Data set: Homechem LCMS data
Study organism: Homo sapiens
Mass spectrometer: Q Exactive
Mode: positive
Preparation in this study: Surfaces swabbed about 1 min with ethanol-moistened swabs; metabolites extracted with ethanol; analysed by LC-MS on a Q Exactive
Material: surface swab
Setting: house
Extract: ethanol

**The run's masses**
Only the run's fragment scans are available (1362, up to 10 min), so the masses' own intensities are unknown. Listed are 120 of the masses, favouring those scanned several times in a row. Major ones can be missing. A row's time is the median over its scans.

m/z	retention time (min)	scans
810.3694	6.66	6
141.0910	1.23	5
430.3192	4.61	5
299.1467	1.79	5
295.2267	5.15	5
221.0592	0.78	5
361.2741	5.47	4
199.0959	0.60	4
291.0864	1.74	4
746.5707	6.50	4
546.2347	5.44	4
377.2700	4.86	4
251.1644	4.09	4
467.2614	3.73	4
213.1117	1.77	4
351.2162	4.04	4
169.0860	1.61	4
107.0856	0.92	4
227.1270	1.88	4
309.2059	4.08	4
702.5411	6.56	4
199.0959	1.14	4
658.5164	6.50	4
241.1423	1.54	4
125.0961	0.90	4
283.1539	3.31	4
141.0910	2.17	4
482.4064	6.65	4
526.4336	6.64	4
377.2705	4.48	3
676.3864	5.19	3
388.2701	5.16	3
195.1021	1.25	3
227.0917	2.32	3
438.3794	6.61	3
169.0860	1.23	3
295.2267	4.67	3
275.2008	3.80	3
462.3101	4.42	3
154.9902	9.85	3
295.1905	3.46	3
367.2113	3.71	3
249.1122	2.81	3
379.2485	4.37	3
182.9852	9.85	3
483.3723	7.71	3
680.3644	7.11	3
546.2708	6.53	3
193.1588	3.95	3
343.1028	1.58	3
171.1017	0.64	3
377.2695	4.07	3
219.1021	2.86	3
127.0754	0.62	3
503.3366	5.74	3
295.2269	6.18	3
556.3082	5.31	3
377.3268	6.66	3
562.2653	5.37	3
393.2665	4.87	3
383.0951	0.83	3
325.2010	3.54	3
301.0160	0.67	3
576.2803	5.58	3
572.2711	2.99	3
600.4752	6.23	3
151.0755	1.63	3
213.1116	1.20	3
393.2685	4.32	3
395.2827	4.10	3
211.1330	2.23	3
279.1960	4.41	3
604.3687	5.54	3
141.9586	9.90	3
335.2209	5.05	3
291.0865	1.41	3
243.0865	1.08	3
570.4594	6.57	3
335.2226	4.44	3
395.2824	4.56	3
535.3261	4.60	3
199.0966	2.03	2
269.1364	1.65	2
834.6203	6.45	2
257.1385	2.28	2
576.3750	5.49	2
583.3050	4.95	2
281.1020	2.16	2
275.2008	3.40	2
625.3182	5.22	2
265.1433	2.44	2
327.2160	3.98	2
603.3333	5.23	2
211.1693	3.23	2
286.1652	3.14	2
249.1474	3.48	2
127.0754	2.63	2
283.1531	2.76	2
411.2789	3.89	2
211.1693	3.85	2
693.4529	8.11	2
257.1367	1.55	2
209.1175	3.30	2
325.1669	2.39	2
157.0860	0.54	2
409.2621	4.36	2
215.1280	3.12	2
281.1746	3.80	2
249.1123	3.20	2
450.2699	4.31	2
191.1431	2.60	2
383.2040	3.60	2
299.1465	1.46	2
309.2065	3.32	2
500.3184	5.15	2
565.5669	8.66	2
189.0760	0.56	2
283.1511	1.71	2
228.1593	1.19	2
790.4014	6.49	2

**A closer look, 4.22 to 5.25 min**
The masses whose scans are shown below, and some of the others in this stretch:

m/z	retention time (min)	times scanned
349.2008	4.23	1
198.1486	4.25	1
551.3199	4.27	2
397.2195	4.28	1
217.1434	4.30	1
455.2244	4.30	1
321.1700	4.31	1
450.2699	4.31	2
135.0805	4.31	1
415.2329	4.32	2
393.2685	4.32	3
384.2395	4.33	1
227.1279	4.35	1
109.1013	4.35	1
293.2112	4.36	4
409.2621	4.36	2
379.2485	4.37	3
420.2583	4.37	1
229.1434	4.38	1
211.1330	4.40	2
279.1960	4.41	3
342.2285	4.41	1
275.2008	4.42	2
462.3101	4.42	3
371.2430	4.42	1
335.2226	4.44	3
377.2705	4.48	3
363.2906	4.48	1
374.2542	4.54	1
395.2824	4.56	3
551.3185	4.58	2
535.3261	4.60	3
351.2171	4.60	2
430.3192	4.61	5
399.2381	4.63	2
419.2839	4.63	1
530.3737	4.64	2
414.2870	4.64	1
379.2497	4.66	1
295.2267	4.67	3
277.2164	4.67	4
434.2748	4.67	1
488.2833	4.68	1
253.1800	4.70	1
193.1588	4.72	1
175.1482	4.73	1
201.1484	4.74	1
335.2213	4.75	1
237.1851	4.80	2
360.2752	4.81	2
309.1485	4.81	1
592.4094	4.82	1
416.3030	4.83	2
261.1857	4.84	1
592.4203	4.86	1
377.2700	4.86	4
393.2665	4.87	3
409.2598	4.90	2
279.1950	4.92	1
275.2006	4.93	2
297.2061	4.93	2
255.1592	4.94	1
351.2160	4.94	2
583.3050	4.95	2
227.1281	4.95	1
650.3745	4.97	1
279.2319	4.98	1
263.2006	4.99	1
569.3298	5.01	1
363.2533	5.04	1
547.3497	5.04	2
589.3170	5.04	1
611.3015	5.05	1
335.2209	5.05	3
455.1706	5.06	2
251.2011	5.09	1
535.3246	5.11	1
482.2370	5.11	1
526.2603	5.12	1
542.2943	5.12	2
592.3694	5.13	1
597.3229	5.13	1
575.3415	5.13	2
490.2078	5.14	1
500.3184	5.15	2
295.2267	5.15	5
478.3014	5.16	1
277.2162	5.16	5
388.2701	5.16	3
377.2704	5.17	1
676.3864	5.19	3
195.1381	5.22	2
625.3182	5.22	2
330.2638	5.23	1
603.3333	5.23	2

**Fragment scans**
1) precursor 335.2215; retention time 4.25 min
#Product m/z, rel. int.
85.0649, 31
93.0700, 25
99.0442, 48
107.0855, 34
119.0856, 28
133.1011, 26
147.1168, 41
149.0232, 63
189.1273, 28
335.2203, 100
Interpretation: Composition C20H31O4+; not identified further. Estimated probability 1.00.
Peak assignments: m/z 85.0649 C5H9O+; m/z 93.0700 C7H9+; m/z 99.0442 C5H7O2+; m/z 107.0855 C8H11+; m/z 119.0856 C9H11+; m/z 133.1011 C10H13+; m/z 147.1168 C11H15+; m/z 149.0232 C8H5O3+; m/z 189.1273 C13H17O+; m/z 335.2203 C20H31O4+ (precursor)

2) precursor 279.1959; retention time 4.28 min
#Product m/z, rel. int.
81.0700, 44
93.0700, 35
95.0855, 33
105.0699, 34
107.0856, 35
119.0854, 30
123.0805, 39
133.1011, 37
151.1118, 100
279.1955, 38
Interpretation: Composition C17H27O3+; not identified further. Estimated probability 1.00.
Peak assignments: m/z 81.0700 C6H9+; m/z 93.0700 C7H9+; m/z 95.0855 C7H11+; m/z 105.0699 C8H9+; m/z 107.0856 C8H11+; m/z 119.0854 C9H11+; m/z 133.1011 C10H13+; m/z 151.1118 C10H15O+; m/z 279.1955 C17H27O3+ (precursor)

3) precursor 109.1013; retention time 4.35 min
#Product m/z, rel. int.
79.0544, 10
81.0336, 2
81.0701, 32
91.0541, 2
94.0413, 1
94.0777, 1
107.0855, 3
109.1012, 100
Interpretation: Composition C8H13+; not identified further. Estimated probability 1.00.
Peak assignments: m/z 79.0544 C6H7+ (loss of C2H6); m/z 81.0701 C6H9+ (loss of C2H4); m/z 109.1012 C8H13+ (precursor)

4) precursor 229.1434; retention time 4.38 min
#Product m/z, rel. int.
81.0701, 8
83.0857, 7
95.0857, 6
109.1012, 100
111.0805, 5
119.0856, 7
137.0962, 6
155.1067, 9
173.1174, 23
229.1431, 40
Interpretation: Composition C12H21O4+; not identified further. Estimated probability 1.00.
Peak assignments: m/z 81.0701 C6H9+; m/z 83.0857 C6H11+; m/z 95.0857 C7H11+; m/z 109.1012 C8H13+; m/z 111.0805 C7H11O+; m/z 119.0856 C9H11+; m/z 137.0962 C9H13O+ (loss of C3H8O3); m/z 155.1067 C9H15O2+ (loss of C3H6O2); m/z 173.1174 C9H17O3+ (loss of C3H4O); m/z 229.1431 C12H21O4+ (precursor)

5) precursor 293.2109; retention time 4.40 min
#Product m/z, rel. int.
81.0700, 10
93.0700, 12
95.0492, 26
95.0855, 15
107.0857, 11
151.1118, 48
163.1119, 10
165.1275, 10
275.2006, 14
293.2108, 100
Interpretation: Composition C18H29O3+; not identified further. Estimated probability 1.00.
Peak assignments: m/z 81.0700 C6H9+; m/z 93.0700 C7H9+; m/z 95.0492 C6H7O+; m/z 95.0855 C7H11+; m/z 107.0857 C8H11+; m/z 151.1118 C10H15O+; m/z 163.1119 C11H15O+; m/z 165.1275 C11H17O+; m/z 275.2006 C18H27O2+ (loss of H2O); m/z 293.2108 C18H29O3+ (precursor)

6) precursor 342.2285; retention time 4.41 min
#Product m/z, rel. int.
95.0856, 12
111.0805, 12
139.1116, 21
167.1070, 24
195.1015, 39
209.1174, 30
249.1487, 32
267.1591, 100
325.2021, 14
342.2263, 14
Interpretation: Likely formula C18H28O5 ([M+NH4]+, ion C18H32NO5+). Estimated probability 0.92.
Peak assignments: m/z 95.0856 C7H11+; m/z 111.0805 C7H11O+; m/z 139.1116 C9H15O+; m/z 167.1070 C10H15O2+; m/z 195.1015 C11H15O3+; m/z 209.1174 C12H17O3+; m/z 249.1487 C15H21O3+; m/z 267.1591 C15H23O4+ (loss of C3H9NO); m/z 325.2021 C18H29O5+ (loss of NH3); m/z 342.2263 C18H32NO5+ (precursor)

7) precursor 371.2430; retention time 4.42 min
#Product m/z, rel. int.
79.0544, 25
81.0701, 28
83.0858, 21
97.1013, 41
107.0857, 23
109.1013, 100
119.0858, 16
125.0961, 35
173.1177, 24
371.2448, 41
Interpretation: Composition C20H35O6+; not identified further. This ion alone may not settle the call. Estimated probability 0.98.
Peak assignments: m/z 79.0544 C6H7+; m/z 81.0701 C6H9+; m/z 83.0858 C6H11+; m/z 97.1013 C7H13+; m/z 107.0857 C8H11+; m/z 109.1013 C8H13+; m/z 119.0858 C9H11+; m/z 173.1177 C9H17O3+; m/z 371.2448 C20H35O6+ (precursor)

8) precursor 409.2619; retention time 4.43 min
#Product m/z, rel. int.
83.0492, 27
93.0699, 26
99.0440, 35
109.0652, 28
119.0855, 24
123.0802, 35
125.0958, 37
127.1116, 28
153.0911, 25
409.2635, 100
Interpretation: Formula C20H40O6S ([M+H]+), rings plus double bonds: 1. No structure assigned.
Peak assignments: m/z 83.0492 C5H7O+; m/z 93.0699 C7H9+; m/z 99.0440 C5H7O2+; m/z 109.0652 C7H9O+; m/z 119.0855 C9H11+; m/z 127.1116 C8H15O+; m/z 153.0911 C9H13O2+; m/z 409.2635 C20H41O6S+ (precursor)

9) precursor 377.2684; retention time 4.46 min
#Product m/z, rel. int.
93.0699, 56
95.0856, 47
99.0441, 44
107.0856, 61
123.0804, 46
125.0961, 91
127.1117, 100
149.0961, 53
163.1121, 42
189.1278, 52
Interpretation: The ion is best explained as C23H37O4+.
Peak assignments: m/z 93.0699 C7H9+; m/z 95.0856 C7H11+; m/z 99.0441 C5H7O2+; m/z 107.0856 C8H11+; m/z 127.1117 C8H15O+; m/z 149.0961 C10H13O+; m/z 163.1121 C11H15O+; m/z 189.1278 C13H17O+

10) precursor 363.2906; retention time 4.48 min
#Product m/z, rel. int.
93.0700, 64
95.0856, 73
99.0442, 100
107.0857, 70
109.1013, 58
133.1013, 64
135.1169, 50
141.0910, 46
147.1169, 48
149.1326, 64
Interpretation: Ion formula probably C23H39O3+. Estimated probability 0.77.
Peak assignments: m/z 93.0700 C7H9+; m/z 95.0856 C7H11+; m/z 99.0442 C5H7O2+; m/z 107.0857 C8H11+; m/z 109.1013 C8H13+; m/z 133.1013 C10H13+; m/z 135.1169 C10H15+; m/z 141.0910 C8H13O2+; m/z 147.1169 C11H15+; m/z 149.1326 C11H17+

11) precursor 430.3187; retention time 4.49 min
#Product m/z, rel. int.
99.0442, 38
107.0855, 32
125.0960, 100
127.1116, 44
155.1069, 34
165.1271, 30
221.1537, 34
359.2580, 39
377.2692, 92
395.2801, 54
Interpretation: Likely formula C23H40O6 ([M+NH4]+, ion C23H44NO6+). Estimated probability 0.90.
Peak assignments: m/z 99.0442 C5H7O2+; m/z 107.0855 C8H11+; m/z 127.1116 C8H15O+; m/z 155.1069 C9H15O2+; m/z 165.1271 C11H17O+; m/z 221.1537 C14H21O2+; m/z 359.2580 C23H35O3+; m/z 377.2692 C23H37O4+ (loss of 2 H2O + NH3); m/z 395.2801 C23H39O5+ (loss of H2O + NH3)

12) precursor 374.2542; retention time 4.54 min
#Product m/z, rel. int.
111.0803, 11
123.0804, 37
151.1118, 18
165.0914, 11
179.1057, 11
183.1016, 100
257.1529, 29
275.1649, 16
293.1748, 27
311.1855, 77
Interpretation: Likely formula C19H32O6 ([M+NH4]+, ion C19H36NO6+). Estimated probability 0.92.
Peak assignments: m/z 111.0803 C7H11O+; m/z 151.1118 C10H15O+; m/z 165.0914 C10H13O2+; m/z 183.1016 C10H15O3+; m/z 257.1529 C17H21O2+; m/z 275.1649 C17H23O3+; m/z 293.1748 C17H25O4+; m/z 311.1855 C17H27O5+

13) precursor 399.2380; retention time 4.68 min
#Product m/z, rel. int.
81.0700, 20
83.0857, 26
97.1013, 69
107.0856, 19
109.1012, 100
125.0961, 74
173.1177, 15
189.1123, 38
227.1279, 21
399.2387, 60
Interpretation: Composition C21H35O7+; not identified further. Estimated probability 0.94.
Peak assignments: m/z 81.0700 C6H9+; m/z 83.0857 C6H11+; m/z 97.1013 C7H13+; m/z 107.0856 C8H11+; m/z 109.1012 C8H13+; m/z 173.1177 C9H17O3+; m/z 189.1123 C9H17O4+; m/z 227.1279 C12H19O4+; m/z 399.2387 C21H35O7+ (precursor)

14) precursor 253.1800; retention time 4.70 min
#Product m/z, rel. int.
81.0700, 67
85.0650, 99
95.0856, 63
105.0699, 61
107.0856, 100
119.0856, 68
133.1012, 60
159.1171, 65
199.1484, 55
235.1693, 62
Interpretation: Composition C15H25O3+; not identified further. Estimated probability 1.00.
Peak assignments: m/z 81.0700 C6H9+; m/z 85.0650 C5H9O+; m/z 95.0856 C7H11+; m/z 105.0699 C8H9+; m/z 107.0856 C8H11+; m/z 119.0856 C9H11+; m/z 133.1012 C10H13+; m/z 159.1171 C12H15+; m/z 199.1484 C15H19+ (loss of 3 H2O); m/z 235.1693 C15H23O2+ (loss of H2O)

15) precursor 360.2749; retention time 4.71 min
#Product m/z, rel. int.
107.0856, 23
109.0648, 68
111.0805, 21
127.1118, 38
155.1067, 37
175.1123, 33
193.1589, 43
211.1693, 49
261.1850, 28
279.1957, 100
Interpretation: The ion is best explained as C19H38NO5+.
Peak assignments: m/z 107.0856 C8H11+; m/z 109.0648 C7H9O+; m/z 111.0805 C7H11O+; m/z 127.1118 C8H15O+; m/z 155.1067 C9H15O2+; m/z 175.1123 C12H15O+; m/z 193.1589 C13H21O+; m/z 211.1693 C13H23O2+; m/z 261.1850 C17H25O2+; m/z 279.1957 C17H27O3+

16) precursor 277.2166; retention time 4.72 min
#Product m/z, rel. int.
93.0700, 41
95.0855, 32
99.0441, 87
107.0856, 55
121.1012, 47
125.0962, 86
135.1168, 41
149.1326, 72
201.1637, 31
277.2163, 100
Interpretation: Composition C18H29O2+; not identified further. Estimated probability 1.00.
Peak assignments: m/z 93.0700 C7H9+; m/z 95.0855 C7H11+; m/z 99.0441 C5H7O2+; m/z 107.0856 C8H11+; m/z 135.1168 C10H15+; m/z 149.1326 C11H17+; m/z 201.1637 C15H21+ (loss of C3H8O2); m/z 277.2163 C18H29O2+ (precursor)

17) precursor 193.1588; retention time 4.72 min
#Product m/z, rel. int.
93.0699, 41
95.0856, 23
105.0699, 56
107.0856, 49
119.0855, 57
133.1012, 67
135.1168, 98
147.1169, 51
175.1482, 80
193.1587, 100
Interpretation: Composition C13H21O+; not identified further. Estimated probability 1.00.
Peak assignments: m/z 93.0699 C7H9+; m/z 95.0856 C7H11+ (loss of C6H10O); m/z 105.0699 C8H9+ (loss of C5H12O); m/z 107.0856 C8H11+ (loss of C5H10O); m/z 119.0855 C9H11+ (loss of C4H10O); m/z 133.1012 C10H13+ (loss of C3H8O); m/z 135.1168 C10H15+ (loss of C3H6O); m/z 147.1169 C11H15+ (loss of C2H6O); m/z 175.1482 C13H19+ (loss of H2O); m/z 193.1587 C13H21O+ (precursor)

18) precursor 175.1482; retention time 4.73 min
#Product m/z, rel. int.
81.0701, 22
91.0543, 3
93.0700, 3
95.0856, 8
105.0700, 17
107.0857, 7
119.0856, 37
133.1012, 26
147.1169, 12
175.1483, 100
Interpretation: Composition C13H19+; not identified further. Estimated probability 1.00.
Peak assignments: m/z 81.0701 C6H9+ (loss of C7H10); m/z 91.0543 C7H7+ (loss of C6H12); m/z 93.0700 C7H9+ (loss of C6H10); m/z 95.0856 C7H11+ (loss of C6H8); m/z 105.0700 C8H9+ (loss of C5H10); m/z 107.0857 C8H11+ (loss of C5H8); m/z 119.0856 C9H11+ (loss of C4H8); m/z 133.1012 C10H13+ (loss of C3H6); m/z 147.1169 C11H15+ (loss of C2H4); m/z 175.1483 C13H19+ (precursor)

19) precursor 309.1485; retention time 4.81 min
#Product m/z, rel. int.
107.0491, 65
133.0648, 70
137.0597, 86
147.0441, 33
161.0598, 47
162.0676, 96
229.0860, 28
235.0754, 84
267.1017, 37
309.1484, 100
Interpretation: Composition C20H21O3+; not identified further. Estimated probability 0.98.
Peak assignments: m/z 107.0491 C7H7O+; m/z 133.0648 C9H9O+; m/z 137.0597 C8H9O2+; m/z 147.0441 C9H7O2+; m/z 161.0598 C10H9O2+; m/z 162.0676 C10H10O2+•; m/z 229.0860 C14H13O3+ (loss of C6H8); m/z 235.0754 C16H11O2+ (loss of C4H10O); m/z 267.1017 C17H15O3+ (loss of C3H6); m/z 309.1484 C20H21O3+ (precursor)

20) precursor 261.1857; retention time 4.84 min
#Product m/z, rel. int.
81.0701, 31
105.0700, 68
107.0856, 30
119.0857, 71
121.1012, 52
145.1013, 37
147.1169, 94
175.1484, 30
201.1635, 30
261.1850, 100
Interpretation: Composition C17H25O2+; not identified further. Estimated probability 0.99.
Peak assignments: m/z 81.0701 C6H9+; m/z 105.0700 C8H9+; m/z 107.0856 C8H11+; m/z 119.0857 C9H11+; m/z 145.1013 C11H13+; m/z 147.1169 C11H15+; m/z 175.1484 C13H19+ (loss of C4H6O2); m/z 201.1635 C15H21+ (loss of C2H4O2); m/z 261.1850 C17H25O2+ (precursor)

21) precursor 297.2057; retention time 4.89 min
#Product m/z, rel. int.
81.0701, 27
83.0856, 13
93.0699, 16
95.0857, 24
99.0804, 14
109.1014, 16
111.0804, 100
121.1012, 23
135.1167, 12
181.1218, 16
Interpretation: Composition C17H29O4+; not identified further. Estimated probability 0.97.
Peak assignments: m/z 81.0701 C6H9+; m/z 83.0856 C6H11+; m/z 93.0699 C7H9+; m/z 95.0857 C7H11+; m/z 99.0804 C6H11O+; m/z 109.1014 C8H13+; m/z 111.0804 C7H11O+; m/z 135.1167 C10H15+; m/z 181.1218 C11H17O2+

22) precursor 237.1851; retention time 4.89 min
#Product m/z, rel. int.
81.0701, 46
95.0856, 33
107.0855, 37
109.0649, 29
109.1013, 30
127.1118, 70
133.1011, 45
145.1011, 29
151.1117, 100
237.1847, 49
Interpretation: Likely formula C15H24O2 ([M+H]+, ion C15H25O2+). Estimated probability 0.96.
Peak assignments: m/z 81.0701 C6H9+; m/z 95.0856 C7H11+; m/z 107.0855 C8H11+; m/z 109.0649 C7H9O+; m/z 109.1013 C8H13+; m/z 127.1118 C8H15O+; m/z 133.1011 C10H13+; m/z 151.1117 C10H15O+ (loss of C5H10O); m/z 237.1847 C15H25O2+ (precursor)

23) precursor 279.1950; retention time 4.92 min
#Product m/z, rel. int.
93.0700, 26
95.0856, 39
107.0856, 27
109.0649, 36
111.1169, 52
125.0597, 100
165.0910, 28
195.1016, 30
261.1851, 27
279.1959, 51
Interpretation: Composition C17H27O3+; not identified further. Estimated probability 1.00.
Peak assignments: m/z 93.0700 C7H9+; m/z 95.0856 C7H11+; m/z 107.0856 C8H11+; m/z 109.0649 C7H9O+; m/z 111.1169 C8H15+; m/z 125.0597 C7H9O2+; m/z 165.0910 C10H13O2+; m/z 195.1016 C11H15O3+ (loss of C6H12); m/z 261.1851 C17H25O2+ (loss of H2O); m/z 279.1959 C17H27O3+ (precursor)

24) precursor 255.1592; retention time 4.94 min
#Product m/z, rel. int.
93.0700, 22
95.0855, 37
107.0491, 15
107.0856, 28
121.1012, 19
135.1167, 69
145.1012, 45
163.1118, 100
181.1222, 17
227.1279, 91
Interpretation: Likely formula C14H22O4 ([M+H]+, ion C14H23O4+). Estimated probability 0.98.
Peak assignments: m/z 93.0700 C7H9+; m/z 95.0855 C7H11+; m/z 107.0491 C7H7O+; m/z 107.0856 C8H11+; m/z 135.1167 C10H15+; m/z 145.1012 C11H13+; m/z 163.1118 C11H15O+ (loss of C3H8O3); m/z 181.1222 C11H17O2+ (loss of C3H6O2); m/z 227.1279 C12H19O4+ (loss of C2H4)

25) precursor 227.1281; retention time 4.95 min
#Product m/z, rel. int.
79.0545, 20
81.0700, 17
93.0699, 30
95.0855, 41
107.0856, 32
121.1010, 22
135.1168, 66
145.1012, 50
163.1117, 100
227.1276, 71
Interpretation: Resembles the [M+H]+ spectrum of Dihydroactinidiolide (CC1(C)CCCC2(C)OC(=O)C=C12, m/z 181.1223); the precursor differs by +CH2O2. That gives C12H18O4 ([M+H]+). The link is tentative.
Peak assignments: m/z 79.0545 C6H7+; m/z 81.0700 C6H9+; m/z 93.0699 C7H9+; m/z 95.0855 C7H11+; m/z 107.0856 C8H11+; m/z 135.1168 C10H15+ (loss of C2H4O4); m/z 145.1012 C11H13+; m/z 163.1117 C11H15O+ (loss of CH2O2 + H2O); m/z 227.1276 C12H19O4+ (precursor)

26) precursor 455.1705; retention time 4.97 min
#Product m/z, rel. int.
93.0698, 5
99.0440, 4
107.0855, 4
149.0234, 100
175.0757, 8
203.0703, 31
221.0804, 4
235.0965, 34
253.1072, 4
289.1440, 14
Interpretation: Formula only (level 4): C25H26O8, [M+H]+.
Peak assignments: m/z 93.0698 C7H9+; m/z 99.0440 C5H7O2+; m/z 107.0855 C8H11+; m/z 149.0234 C8H5O3+; m/z 175.0757 C11H11O2+; m/z 203.0703 C12H11O3+; m/z 221.0804 C12H13O4+; m/z 235.0965 C13H15O4+; m/z 253.1072 C13H17O5+; m/z 289.1440 C17H21O4+

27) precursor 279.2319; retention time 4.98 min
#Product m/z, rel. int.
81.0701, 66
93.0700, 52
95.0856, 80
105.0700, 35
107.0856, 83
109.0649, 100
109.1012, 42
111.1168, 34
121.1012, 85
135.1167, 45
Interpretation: Composition C18H31O2+; not identified further. Estimated probability 1.00.
Peak assignments: m/z 81.0701 C6H9+; m/z 93.0700 C7H9+; m/z 95.0856 C7H11+; m/z 105.0700 C8H9+; m/z 107.0856 C8H11+; m/z 109.0649 C7H9O+; m/z 109.1012 C8H13+; m/z 111.1168 C8H15+; m/z 135.1167 C10H15+

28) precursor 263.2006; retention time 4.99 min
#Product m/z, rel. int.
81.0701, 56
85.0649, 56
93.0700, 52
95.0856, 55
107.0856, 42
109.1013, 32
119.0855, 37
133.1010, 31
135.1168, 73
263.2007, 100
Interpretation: Composition C17H27O2+; not identified further. Estimated probability 1.00.
Peak assignments: m/z 81.0701 C6H9+; m/z 85.0649 C5H9O+; m/z 93.0700 C7H9+; m/z 95.0856 C7H11+; m/z 107.0856 C8H11+; m/z 109.1013 C8H13+; m/z 119.0855 C9H11+; m/z 133.1010 C10H13+; m/z 135.1168 C10H15+; m/z 263.2007 C17H27O2+ (precursor)

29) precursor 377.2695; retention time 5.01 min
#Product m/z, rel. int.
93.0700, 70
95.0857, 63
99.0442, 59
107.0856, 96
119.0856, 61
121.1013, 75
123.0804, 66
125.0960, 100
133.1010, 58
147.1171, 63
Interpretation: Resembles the [M+H]+ spectrum of a known compound (CC1=CC(=O)C(=O)C(C)CC(CO)C(C)CC2C=C(C)C2CC1, m/z 319.2268); the precursor differs by +C3H6O. Likely C23H36O4, observed as [M+H]+. The scaffold is a hypothesis.
Peak assignments: m/z 93.0700 C7H9+; m/z 95.0857 C7H11+; m/z 107.0856 C8H11+; m/z 119.0856 C9H11+; m/z 133.1010 C10H13+; m/z 147.1171 C11H15+

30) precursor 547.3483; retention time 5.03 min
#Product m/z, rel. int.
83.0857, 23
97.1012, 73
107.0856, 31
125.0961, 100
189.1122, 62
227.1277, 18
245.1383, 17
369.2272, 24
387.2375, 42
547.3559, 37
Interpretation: Likely formula C28H50O10 ([M+H]+, ion C28H51O10+). Estimated probability 0.83.
Peak assignments: m/z 83.0857 C6H11+; m/z 97.1012 C7H13+; m/z 107.0856 C8H11+; m/z 189.1122 C9H17O4+; m/z 227.1277 C12H19O4+; m/z 245.1383 C12H21O5+; m/z 369.2272 C20H33O6+; m/z 387.2375 C20H35O7+

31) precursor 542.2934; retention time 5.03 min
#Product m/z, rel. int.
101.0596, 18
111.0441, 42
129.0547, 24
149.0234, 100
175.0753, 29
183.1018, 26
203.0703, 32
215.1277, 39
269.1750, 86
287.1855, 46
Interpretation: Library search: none. Tentative formulas, best first: C31H44NO5S+ 0.29; C25H45NNaO10+ 0.10. Small ions: 129.0547 C6H9O3+, 111.0441 C6H7O2+, 101.0596 C5H9O2+.

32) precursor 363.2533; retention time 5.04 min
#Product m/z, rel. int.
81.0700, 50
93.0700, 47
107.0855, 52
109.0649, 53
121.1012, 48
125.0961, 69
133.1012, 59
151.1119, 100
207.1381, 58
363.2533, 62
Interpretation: Composition C22H35O4+; not identified further. Estimated probability 1.00.
Peak assignments: m/z 81.0700 C6H9+; m/z 93.0700 C7H9+; m/z 107.0855 C8H11+; m/z 109.0649 C7H9O+; m/z 133.1012 C10H13+; m/z 151.1119 C10H15O+; m/z 207.1381 C13H19O2+; m/z 363.2533 C22H35O4+ (precursor)

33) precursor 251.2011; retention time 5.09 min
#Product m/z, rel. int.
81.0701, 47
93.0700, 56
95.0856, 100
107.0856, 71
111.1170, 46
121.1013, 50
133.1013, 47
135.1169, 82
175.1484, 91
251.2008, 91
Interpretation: Likely formula C16H26O2 ([M+H]+, ion C16H27O2+). Estimated probability 0.76.
Peak assignments: m/z 81.0701 C6H9+; m/z 93.0700 C7H9+; m/z 95.0856 C7H11+; m/z 107.0856 C8H11+; m/z 111.1170 C8H15+; m/z 133.1013 C10H13+; m/z 135.1169 C10H15+; m/z 175.1484 C13H19+ (loss of C3H8O2); m/z 251.2008 C16H27O2+ (precursor)

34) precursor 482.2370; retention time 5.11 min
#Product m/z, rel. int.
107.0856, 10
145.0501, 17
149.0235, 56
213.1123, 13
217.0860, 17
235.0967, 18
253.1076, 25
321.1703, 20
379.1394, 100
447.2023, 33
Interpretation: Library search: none. Tentative formulas, best first: C24H36NO9+ 0.21. Small ions: 107.0856 C8H11+.

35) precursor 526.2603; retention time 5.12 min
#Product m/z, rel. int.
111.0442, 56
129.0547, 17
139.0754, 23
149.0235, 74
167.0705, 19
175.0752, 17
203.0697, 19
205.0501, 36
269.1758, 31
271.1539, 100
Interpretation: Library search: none. Tentative formulas, best first: C33H36NO5+ 0.32. Small ions: 167.0705 C9H11O3+, 129.0547 C6H9O3+, 111.0442 C6H7O2+.

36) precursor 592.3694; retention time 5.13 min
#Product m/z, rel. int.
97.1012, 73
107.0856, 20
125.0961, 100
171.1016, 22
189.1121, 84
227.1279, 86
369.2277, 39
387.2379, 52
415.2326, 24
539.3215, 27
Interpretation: Likely formula C29H50O11 ([M+NH4]+, ion C29H54NO11+). Estimated probability 0.99.
Peak assignments: m/z 97.1012 C7H13+; m/z 107.0856 C8H11+; m/z 171.1016 C9H15O3+; m/z 189.1121 C9H17O4+; m/z 227.1279 C12H19O4+; m/z 369.2277 C20H33O6+; m/z 387.2379 C20H35O7+; m/z 415.2326 C21H35O8+; m/z 539.3215 C29H47O9+ (loss of 2 H2O + NH3)

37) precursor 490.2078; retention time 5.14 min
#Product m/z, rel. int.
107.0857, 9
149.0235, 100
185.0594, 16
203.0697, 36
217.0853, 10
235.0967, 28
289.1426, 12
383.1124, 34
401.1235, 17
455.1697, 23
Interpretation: Ion formula probably C25H32NO9+. Estimated probability 0.51.
Peak assignments: m/z 107.0857 C8H11+; m/z 149.0235 C8H5O3+; m/z 185.0594 C12H9O2+; m/z 203.0697 C12H11O3+; m/z 217.0853 C13H13O3+; m/z 235.0967 C13H15O4+; m/z 289.1426 C17H21O4+; m/z 401.1235 C21H21O8+ (loss of C4H11NO); m/z 455.1697 C25H27O8+ (loss of H2O + NH3)

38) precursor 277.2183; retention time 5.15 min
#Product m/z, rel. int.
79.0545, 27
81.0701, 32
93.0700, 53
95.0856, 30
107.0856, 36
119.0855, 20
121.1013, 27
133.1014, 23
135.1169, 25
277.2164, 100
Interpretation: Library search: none. Formula: undetermined. Small ions: 133.1014 C10H13+, 95.0856 C7H11+, 93.0700 C7H9+, 81.0701 C6H9+, 79.0545 C6H7+.

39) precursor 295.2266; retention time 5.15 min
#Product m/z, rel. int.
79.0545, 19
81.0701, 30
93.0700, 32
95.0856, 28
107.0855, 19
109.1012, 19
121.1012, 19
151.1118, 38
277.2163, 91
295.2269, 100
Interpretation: Likely formula C18H30O3 ([M+H]+, ion C18H31O3+). Estimated probability 0.94. Class: Fatty Acyls.
Peak assignments: m/z 79.0545 C6H7+; m/z 81.0701 C6H9+; m/z 93.0700 C7H9+; m/z 95.0856 C7H11+; m/z 107.0855 C8H11+; m/z 109.1012 C8H13+; m/z 151.1118 C10H15O+; m/z 277.2163 C18H29O2+ (loss of H2O); m/z 295.2269 C18H31O3+ (precursor)

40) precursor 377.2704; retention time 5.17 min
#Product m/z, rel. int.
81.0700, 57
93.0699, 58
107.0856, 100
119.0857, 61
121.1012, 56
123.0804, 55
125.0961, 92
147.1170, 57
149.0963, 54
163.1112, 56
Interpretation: Ion formula probably C23H37O4+. This scan alone may not settle the call. Estimated probability 0.75.
Peak assignments: m/z 81.0700 C6H9+; m/z 93.0699 C7H9+; m/z 107.0856 C8H11+; m/z 119.0857 C9H11+; m/z 147.1170 C11H15+; m/z 149.0963 C10H13O+; m/z 163.1112 C11H15O+

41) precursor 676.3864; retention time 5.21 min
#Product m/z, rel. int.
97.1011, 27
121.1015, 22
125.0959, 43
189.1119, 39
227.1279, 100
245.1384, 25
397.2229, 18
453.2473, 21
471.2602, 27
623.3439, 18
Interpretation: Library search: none. Tentative formulas, best first: C40H54NO8+ 0.13. Small ions: 97.1011 C7H13+.

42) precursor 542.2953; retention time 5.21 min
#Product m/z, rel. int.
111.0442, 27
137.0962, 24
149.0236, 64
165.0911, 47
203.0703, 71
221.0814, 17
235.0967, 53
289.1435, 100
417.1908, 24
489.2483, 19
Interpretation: Ion formula probably C25H45NNaO10+. This ion alone may not settle the call. Estimated probability 0.62.
Peak assignments: m/z 111.0442 C6H7O2+; m/z 137.0962 C9H13O+; m/z 149.0236 C8H5O3+; m/z 165.0911 C10H13O2+; m/z 203.0703 C12H11O3+; m/z 221.0814 C12H13O4+; m/z 235.0967 C13H15O4+; m/z 289.1435 C17H21O4+

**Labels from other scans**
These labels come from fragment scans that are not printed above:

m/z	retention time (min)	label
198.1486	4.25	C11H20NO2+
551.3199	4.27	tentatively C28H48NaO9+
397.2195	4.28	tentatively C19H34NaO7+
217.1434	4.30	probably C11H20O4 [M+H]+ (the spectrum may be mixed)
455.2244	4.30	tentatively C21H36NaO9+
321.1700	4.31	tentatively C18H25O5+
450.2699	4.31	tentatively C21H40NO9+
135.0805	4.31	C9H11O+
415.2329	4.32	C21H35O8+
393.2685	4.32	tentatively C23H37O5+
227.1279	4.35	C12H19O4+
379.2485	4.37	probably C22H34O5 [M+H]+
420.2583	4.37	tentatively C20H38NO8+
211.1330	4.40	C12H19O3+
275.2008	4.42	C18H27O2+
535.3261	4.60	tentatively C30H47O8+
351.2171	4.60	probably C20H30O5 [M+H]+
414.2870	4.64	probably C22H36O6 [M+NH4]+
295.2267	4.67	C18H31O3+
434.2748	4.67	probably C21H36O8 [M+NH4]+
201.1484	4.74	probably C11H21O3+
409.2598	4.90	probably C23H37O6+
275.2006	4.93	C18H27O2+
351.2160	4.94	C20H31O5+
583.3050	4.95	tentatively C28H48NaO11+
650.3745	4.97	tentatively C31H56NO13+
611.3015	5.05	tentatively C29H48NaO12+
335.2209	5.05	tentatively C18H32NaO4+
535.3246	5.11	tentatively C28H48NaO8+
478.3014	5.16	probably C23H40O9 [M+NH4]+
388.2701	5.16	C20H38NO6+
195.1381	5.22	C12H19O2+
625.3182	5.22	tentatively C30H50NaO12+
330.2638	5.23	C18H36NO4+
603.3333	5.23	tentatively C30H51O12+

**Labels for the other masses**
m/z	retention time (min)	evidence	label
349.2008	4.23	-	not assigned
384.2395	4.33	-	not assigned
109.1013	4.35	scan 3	C8H13+
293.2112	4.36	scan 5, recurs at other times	C18H29O3+ (perhaps background, or a peak's tail)
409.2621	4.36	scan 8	probably C20H40O6S [M+H]+
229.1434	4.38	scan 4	C12H21O4+
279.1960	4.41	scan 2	C17H27O3+
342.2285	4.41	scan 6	probably C18H28O5 [M+NH4]+
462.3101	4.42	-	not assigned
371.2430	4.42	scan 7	probably C20H35O6+
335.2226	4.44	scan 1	C20H31O4+
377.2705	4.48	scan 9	C23H37O4+
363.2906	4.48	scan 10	tentatively C23H39O3+
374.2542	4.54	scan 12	probably C19H32O6 [M+NH4]+
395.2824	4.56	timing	probably [M+H-H2O]+ of the molecule that gives 430.3192 (C23H40O6)
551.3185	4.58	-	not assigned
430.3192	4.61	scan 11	probably C23H40O6 [M+NH4]+
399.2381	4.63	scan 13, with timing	probably [M+H-H2O]+ of the molecule that gives 434.2748 (C21H36O8)
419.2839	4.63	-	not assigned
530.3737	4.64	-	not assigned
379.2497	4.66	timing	probably [M+H-H2O]+ of the molecule that gives 414.2870 (C22H36O6)
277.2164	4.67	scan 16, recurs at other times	C18H29O2+ (perhaps background, or a peak's tail)
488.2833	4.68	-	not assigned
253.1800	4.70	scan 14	C15H25O3+
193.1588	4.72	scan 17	C13H21O+
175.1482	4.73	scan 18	C13H19+
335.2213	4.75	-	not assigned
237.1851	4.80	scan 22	probably C15H24O2 [M+H]+
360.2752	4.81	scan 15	C19H38NO5+
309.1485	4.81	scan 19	C20H21O3+
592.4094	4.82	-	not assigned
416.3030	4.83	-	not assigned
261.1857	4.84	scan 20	C17H25O2+
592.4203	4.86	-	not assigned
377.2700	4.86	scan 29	probably C23H36O4 [M+H]+
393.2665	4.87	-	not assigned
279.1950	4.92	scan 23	C17H27O3+
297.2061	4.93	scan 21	C17H29O4+
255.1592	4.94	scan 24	probably C14H22O4 [M+H]+
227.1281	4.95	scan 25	probably C12H18O4 [M+H]+
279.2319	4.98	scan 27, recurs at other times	C18H31O2+ (perhaps background, or a peak's tail)
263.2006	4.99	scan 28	C17H27O2+
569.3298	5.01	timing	probably [M+Na]+ of the molecule that gives 547.3497 (C28H50O10)
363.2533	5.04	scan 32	C22H35O4+
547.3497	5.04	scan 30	probably C28H50O10 [M+H]+
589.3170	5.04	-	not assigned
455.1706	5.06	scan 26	probably C25H26O8 [M+H]+
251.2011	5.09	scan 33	probably C16H26O2 [M+H]+
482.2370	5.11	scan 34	not assigned
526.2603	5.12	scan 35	not assigned
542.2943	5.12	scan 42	tentatively C25H45NNaO10+
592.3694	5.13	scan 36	probably C29H50O11 [M+NH4]+
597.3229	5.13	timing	probably [M+Na]+ of the molecule that gives 592.3694 (C29H50O11)
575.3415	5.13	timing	probably [M+H]+ of the molecule that gives 592.3694 (C29H50O11)
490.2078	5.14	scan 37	tentatively C25H32NO9+
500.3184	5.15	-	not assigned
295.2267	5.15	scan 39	probably C18H30O3 [M+H]+
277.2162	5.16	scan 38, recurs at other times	not assigned (perhaps background, or a peak's tail)
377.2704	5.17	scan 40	tentatively C23H37O4+
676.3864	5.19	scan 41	not assigned

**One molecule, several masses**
- At 4.61 min, 2 masses probably come from one molecule, C23H40O6: 430.3192 [M+NH4]+ and 395.2824 [M+H-H2O]+.
- At 4.64 min, 2 masses probably come from one molecule, C22H36O6: 414.2870 [M+NH4]+ and 379.2497 [M+H-H2O]+.
- At 4.67 min, 2 masses probably come from one molecule, C21H36O8: 434.2748 [M+NH4]+ and 399.2381 [M+H-H2O]+.
- At 5.04 min, 2 masses probably come from one molecule, C28H50O10: 547.3497 [M+H]+ and 569.3298 [M+Na]+.
- At 5.13 min, 3 masses probably come from one molecule, C29H50O11: 592.3694 [M+NH4]+, 575.3415 [M+H]+ and 597.3229 [M+Na]+.